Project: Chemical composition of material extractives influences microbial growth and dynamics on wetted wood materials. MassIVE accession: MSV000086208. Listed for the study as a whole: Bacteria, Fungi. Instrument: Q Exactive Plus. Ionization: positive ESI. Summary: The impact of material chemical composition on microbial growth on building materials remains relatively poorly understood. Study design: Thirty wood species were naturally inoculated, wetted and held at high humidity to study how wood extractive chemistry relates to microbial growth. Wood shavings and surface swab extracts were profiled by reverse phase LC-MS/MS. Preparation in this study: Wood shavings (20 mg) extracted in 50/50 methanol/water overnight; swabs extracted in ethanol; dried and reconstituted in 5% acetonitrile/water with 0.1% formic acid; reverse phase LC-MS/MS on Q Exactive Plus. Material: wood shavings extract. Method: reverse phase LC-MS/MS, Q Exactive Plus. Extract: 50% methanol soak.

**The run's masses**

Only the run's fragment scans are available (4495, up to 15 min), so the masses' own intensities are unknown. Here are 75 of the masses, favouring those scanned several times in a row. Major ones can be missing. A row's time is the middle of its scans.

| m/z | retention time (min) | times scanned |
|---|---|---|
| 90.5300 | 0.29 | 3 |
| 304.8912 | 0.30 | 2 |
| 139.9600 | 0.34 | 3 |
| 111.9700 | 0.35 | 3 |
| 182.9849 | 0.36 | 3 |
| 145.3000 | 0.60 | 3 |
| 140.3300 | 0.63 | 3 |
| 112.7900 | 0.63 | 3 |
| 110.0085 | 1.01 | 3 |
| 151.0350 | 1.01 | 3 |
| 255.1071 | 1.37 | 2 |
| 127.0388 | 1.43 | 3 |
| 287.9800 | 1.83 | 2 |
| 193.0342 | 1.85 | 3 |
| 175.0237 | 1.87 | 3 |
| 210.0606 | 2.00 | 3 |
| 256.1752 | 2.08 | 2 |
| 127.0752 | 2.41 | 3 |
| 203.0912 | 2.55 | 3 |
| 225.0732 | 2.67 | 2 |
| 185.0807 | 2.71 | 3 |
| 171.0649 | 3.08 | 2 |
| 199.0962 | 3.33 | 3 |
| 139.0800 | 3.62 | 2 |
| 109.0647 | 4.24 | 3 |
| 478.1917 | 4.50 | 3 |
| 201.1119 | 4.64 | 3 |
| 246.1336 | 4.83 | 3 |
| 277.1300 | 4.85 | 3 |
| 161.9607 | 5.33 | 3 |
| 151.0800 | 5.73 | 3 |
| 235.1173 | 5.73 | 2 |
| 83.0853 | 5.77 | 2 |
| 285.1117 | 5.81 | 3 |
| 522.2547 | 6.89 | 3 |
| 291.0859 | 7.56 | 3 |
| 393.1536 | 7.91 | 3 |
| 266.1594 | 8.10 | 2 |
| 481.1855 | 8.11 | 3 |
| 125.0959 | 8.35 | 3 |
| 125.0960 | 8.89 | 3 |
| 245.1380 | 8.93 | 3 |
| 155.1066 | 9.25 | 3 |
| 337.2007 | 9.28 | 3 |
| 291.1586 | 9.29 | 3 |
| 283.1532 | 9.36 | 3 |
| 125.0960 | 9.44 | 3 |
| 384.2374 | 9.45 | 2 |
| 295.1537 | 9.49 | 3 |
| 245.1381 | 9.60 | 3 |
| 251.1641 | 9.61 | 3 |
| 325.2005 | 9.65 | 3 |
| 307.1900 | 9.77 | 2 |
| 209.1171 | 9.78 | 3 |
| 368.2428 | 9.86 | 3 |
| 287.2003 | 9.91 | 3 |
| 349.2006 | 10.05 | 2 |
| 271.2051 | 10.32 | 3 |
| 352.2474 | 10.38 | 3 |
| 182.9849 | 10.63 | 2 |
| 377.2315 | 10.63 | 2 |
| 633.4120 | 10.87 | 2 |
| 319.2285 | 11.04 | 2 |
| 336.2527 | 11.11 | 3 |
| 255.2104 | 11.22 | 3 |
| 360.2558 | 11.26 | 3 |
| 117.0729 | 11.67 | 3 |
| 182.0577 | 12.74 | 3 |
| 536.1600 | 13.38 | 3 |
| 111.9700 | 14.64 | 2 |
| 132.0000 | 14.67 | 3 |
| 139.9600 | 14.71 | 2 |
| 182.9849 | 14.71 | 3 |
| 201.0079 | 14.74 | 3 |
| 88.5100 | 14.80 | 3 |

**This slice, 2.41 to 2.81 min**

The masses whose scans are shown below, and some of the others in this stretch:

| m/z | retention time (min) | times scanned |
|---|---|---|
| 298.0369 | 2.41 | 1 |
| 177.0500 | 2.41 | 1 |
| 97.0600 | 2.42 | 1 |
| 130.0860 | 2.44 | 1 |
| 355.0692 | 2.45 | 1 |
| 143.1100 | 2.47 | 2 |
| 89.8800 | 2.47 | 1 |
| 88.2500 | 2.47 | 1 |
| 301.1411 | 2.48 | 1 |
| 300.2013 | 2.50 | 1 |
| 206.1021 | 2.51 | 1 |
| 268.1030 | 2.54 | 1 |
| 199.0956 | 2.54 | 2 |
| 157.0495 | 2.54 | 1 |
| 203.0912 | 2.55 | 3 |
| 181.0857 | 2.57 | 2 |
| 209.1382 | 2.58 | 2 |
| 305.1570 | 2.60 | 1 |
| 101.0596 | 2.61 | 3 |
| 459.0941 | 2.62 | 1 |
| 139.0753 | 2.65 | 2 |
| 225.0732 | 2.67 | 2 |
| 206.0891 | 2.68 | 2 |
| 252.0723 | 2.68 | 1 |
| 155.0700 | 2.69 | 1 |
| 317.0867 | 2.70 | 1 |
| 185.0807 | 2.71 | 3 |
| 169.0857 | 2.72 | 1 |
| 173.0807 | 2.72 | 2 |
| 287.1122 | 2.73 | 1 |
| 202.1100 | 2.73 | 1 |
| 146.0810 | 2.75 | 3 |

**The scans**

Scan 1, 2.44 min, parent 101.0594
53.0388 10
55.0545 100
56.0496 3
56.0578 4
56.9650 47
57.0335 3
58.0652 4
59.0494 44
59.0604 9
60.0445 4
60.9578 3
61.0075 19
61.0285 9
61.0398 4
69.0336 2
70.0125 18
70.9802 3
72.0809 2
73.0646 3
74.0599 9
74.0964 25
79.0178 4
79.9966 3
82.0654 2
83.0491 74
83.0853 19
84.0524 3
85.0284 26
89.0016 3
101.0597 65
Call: The ion is C5H9O2+. May be an in-source fragment.
Peak assignments: 53.0388 C4H5+ | 55.0545 C4H7+ | 59.0494 C3H7O+ | 61.0285 C2H5O2+ | 83.0491 C5H7O+ | 85.0284 C4H5O2+ | 101.0597 precursor

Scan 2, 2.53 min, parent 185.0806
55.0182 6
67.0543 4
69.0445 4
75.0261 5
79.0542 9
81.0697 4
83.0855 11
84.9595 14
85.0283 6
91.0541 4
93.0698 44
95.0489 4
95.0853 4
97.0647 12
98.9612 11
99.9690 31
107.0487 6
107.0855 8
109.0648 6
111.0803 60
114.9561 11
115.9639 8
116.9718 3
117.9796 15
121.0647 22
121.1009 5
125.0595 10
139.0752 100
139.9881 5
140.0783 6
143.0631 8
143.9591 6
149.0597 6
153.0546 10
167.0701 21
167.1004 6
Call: The ion is C9H13O4+. This ion alone may not settle the call.
Peak assignments: 55.0182 C3H3O+ | 67.0543 C5H7+ | 79.0542 C6H7+ | 81.0697 C6H9+ | 83.0855 C6H11+ | 85.0283 C4H5O2+ | 91.0541 C7H7+ | 93.0698 C7H9+ | 97.0647 C6H9O+ | 107.0487 C7H7O+ | 107.0855 C8H11+ | 109.0648 C7H9O+ | 111.0803 C7H11O+ | 121.0647 C8H9O+ | 125.0595 C7H9O2+ | 139.0752 C8H11O2+ | 149.0597 C9H9O2+ | 153.0546 C8H9O3+ | 167.0701 C9H11O3+

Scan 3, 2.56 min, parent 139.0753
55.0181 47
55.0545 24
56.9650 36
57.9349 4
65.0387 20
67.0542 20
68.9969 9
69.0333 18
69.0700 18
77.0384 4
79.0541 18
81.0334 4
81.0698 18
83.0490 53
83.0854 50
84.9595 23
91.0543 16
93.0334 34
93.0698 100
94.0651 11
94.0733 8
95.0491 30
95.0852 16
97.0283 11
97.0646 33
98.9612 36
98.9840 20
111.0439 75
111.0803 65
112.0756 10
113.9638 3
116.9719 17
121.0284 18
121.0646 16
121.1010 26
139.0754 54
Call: The ion is C8H11O2+.
Peak assignments: 55.0181 C3H3O+ | 55.0545 C4H7+ | 65.0387 C5H5+ | 67.0542 C5H7+ | 68.9969 C3HO2+ | 69.0333 C4H5O+ | 69.0700 C5H9+ | 79.0541 C6H7+ | 81.0334 C5H5O+ | 81.0698 C6H9+ | 83.0490 C5H7O+ | 83.0854 C6H11+ | 91.0543 C7H7+ | 93.0334 C6H5O+ | 93.0698 C7H9+ | 95.0491 C6H7O+ | 95.0852 C7H11+ | 97.0283 C5H5O2+ | 97.0646 C6H9O+ | 111.0439 C6H7O2+ | 111.0803 C7H11O+ | 121.0646 C8H9O+ | 139.0754 precursor

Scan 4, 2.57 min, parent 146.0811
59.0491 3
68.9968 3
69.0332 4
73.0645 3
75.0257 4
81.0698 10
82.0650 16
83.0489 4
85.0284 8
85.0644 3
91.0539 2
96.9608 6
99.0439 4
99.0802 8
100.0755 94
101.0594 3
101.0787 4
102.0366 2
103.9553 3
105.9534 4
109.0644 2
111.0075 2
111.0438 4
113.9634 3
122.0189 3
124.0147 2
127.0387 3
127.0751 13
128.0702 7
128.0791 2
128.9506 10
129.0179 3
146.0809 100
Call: Ion C6H12NO3+, likely [M+H]+ of C6H11NO3; structure open. Class: Carboxylic acids and derivatives.
Peak assignments: 69.0332 C4H5O+ | 82.0650 C5H8N+ | 85.0284 C4H5O2+ | 99.0439 C5H7O2+ | 100.0755 C5H10NO+ | 111.0438 C6H7O2+ | 128.0702 C6H10NO2+ | 146.0809 precursor

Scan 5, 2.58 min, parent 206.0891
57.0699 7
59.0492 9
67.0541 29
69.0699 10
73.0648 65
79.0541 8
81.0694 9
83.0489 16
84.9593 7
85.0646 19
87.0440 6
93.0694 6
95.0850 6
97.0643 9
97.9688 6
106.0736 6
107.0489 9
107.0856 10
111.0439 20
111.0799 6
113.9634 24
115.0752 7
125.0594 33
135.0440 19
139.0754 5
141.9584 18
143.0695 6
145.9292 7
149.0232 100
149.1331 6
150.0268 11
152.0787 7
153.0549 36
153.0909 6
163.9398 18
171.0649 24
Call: Best ion formula, uncertain: C12H13O3+. The selected precursor is its M+1 isotope peak.

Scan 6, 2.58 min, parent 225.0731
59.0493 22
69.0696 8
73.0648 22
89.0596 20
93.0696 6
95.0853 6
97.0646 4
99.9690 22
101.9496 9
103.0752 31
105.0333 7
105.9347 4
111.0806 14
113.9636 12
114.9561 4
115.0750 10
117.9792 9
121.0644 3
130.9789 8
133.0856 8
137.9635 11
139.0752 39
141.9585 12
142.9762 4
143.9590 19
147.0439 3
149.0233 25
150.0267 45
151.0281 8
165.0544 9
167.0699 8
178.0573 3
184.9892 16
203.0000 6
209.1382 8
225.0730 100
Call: The ion is C9H14NaO5+. This ion alone may not settle the call.

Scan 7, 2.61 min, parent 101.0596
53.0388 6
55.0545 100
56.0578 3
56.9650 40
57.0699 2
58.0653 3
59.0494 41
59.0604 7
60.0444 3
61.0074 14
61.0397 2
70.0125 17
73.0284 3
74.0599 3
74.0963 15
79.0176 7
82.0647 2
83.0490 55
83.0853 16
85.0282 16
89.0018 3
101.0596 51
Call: The ion is C5H9O2+. May be an in-source fragment.
Peak assignments: 53.0388 C4H5+ | 55.0545 C4H7+ | 59.0494 C3H7O+ | 83.0490 C5H7O+ | 85.0282 C4H5O2+ | 101.0596 precursor

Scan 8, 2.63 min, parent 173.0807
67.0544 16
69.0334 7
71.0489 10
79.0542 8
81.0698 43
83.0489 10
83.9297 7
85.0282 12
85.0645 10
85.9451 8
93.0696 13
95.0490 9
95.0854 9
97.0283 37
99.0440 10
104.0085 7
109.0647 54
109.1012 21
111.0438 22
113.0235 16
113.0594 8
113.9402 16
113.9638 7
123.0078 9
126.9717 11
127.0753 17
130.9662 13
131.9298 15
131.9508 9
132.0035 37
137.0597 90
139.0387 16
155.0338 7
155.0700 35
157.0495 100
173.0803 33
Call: The ion is C8H13O4+.
Peak assignments: 67.0544 C5H7+ | 69.0334 C4H5O+ | 71.0489 C4H7O+ | 79.0542 C6H7+ | 81.0698 C6H9+ | 83.0489 C5H7O+ | 85.0282 C4H5O2+ | 85.0645 C5H9O+ | 93.0696 C7H9+ | 95.0490 C6H7O+ | 95.0854 C7H11+ | 97.0283 C5H5O2+ | 99.0440 C5H7O2+ | 109.0647 C7H9O+ | 111.0438 C6H7O2+ | 113.0235 C5H5O3+ | 113.0594 C6H9O2+ | 127.0753 C7H11O2+ | 137.0597 C8H9O2+ | 139.0387 C7H7O3+ | 155.0700 C8H11O3+ | 157.0495 C7H9O4+ | 173.0803 precursor

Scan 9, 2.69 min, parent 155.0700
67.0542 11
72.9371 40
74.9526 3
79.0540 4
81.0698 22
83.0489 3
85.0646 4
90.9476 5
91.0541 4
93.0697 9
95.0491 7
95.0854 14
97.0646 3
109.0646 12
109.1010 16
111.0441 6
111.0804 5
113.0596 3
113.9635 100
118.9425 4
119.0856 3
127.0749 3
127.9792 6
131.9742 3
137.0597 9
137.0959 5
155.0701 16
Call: Ion C8H11O3+, likely [M+H]+ of C8H10O3; structure open. Much of the strong signal is not assigned to this ion.

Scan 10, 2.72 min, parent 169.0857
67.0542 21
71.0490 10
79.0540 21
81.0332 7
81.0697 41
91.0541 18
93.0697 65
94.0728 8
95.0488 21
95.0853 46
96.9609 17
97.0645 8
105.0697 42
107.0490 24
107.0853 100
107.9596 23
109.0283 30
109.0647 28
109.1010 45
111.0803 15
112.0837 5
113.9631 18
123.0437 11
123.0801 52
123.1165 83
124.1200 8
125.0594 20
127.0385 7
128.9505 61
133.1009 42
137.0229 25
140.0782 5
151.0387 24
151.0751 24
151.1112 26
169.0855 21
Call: Ion C9H13O3+, likely [M+H]+ of C9H12O3; structure open.
Peak assignments: 67.0542 C5H7+ | 71.0490 C4H7O+ | 79.0540 C6H7+ | 81.0332 C5H5O+ | 81.0697 C6H9+ | 91.0541 C7H7+ | 93.0697 C7H9+ | 95.0488 C6H7O+ | 95.0853 C7H11+ | 97.0645 C6H9O+ | 105.0697 C8H9+ | 107.0490 C7H7O+ | 107.0853 C8H11+ | 109.0283 C6H5O2+ | 109.0647 C7H9O+ | 111.0803 C7H11O+ | 123.0437 C7H7O2+ | 123.0801 C8H11O+ | 125.0594 C7H9O2+ | 127.0385 C6H7O3+ | 151.0751 C9H11O2+ | 169.0855 precursor

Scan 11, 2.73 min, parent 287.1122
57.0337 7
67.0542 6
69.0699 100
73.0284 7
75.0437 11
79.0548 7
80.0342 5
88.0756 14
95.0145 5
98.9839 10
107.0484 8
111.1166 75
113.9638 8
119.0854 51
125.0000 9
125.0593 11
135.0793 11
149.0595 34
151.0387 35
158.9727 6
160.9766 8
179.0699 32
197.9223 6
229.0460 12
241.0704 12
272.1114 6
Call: Ion C13H19O7+, likely [M+H]+ of C13H18O7; structure open.
Peak assignments: 57.0337 C3H5O+ | 67.0542 C5H7+ | 69.0699 C5H9+ | 73.0284 C3H5O2+ | 75.0437 C3H7O2+ | 79.0548 C6H7+ | 107.0484 C7H7O+ | 111.1166 C8H15+ | 119.0854 C9H11+ | 125.0593 C7H9O2+ | 135.0793 C9H11O+ | 149.0595 C9H9O2+ | 151.0387 C8H7O3+ | 179.0699 C10H11O3+ | 241.0704 C11H13O6+

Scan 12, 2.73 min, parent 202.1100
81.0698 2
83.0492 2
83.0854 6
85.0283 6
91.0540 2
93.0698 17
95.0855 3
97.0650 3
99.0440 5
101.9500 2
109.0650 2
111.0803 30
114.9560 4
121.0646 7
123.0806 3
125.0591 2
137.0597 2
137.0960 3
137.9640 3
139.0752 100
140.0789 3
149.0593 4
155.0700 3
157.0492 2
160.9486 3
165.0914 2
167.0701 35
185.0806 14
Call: Fragments with one fitting formula: 93.0698 C7H9+, 83.0854 C6H11+. Formula: undetermined. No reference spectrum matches.

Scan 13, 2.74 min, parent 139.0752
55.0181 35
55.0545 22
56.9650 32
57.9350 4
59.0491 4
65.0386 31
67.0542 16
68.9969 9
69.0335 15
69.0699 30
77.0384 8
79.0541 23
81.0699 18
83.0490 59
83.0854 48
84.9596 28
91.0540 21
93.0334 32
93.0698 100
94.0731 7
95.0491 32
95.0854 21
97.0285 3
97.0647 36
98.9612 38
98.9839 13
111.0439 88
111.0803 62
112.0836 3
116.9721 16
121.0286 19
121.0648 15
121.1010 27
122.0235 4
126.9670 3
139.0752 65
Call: The ion is C8H11O2+.
Peak assignments: 55.0181 C3H3O+ | 55.0545 C4H7+ | 65.0386 C5H5+ | 67.0542 C5H7+ | 68.9969 C3HO2+ | 69.0335 C4H5O+ | 69.0699 C5H9+ | 77.0384 C6H5+ | 79.0541 C6H7+ | 81.0699 C6H9+ | 83.0490 C5H7O+ | 83.0854 C6H11+ | 91.0540 C7H7+ | 93.0334 C6H5O+ | 93.0698 C7H9+ | 95.0491 C6H7O+ | 95.0854 C7H11+ | 97.0647 C6H9O+ | 111.0439 C6H7O2+ | 111.0803 C7H11O+ | 121.0648 C8H9O+ | 139.0752 precursor

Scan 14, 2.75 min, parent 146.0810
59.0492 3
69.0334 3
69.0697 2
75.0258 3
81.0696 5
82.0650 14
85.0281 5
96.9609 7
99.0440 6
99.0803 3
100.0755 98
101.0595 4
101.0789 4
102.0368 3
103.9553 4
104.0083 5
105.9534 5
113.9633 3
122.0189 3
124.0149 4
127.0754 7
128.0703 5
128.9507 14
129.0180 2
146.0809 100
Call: Ion C6H12NO3+, likely [M+H]+ of C6H11NO3; structure open. Class: Carboxylic acids and derivatives.
Peak assignments: 82.0650 C5H8N+ | 85.0281 C4H5O2+ | 99.0440 C5H7O2+ | 100.0755 C5H10NO+ | 128.0703 C6H10NO2+ | 146.0809 precursor

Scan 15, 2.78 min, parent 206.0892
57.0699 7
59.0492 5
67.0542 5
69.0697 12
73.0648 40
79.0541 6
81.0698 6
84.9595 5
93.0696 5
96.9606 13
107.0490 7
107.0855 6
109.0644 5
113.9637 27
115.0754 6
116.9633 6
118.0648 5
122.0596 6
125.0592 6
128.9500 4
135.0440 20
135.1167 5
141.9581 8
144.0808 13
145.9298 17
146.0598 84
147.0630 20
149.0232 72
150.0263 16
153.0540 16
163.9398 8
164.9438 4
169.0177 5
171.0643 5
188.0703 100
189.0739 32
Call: Best ion formula, uncertain: C12H13O3+. The selected precursor is its M+1 isotope peak.

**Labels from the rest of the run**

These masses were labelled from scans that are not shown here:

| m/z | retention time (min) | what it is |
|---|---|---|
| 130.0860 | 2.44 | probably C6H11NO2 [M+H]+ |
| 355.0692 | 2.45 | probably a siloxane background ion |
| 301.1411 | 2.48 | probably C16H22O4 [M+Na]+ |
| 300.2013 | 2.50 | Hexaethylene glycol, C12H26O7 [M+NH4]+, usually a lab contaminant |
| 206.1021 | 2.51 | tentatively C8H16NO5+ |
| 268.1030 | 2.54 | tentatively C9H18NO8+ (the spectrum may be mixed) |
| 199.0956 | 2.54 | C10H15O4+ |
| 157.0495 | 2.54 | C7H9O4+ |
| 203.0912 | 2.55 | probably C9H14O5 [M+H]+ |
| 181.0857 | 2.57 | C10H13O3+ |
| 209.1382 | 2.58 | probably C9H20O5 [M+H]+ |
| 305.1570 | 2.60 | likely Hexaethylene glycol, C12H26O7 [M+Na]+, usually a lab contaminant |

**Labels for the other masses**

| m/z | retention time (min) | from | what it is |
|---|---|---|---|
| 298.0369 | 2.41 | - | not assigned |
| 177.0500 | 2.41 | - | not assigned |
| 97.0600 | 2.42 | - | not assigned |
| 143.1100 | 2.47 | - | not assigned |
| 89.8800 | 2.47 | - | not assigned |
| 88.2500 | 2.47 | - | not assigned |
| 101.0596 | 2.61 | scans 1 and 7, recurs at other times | C5H9O2+ (perhaps background, or a peak's tail) |
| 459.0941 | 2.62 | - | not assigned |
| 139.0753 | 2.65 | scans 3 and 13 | C8H11O2+ |
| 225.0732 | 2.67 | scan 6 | probably C9H14NaO5+ |
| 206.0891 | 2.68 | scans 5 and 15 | perhaps an isotope peak of C12H13O3+ |
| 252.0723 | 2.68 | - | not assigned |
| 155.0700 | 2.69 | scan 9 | probably C8H10O3 [M+H]+ (the spectrum may be mixed) |
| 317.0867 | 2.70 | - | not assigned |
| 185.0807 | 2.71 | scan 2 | probably C9H13O4+ |
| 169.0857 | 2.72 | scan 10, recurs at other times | probably C9H12O3 [M+H]+ (perhaps background, or a peak's tail) |
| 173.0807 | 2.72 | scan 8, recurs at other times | C8H13O4+ (perhaps background, or a peak's tail) |
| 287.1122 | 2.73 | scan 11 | probably C13H18O7 [M+H]+ |
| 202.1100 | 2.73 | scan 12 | not assigned |
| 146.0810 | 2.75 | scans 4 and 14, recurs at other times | probably C6H11NO3 [M+H]+ (perhaps background, or a peak's tail) |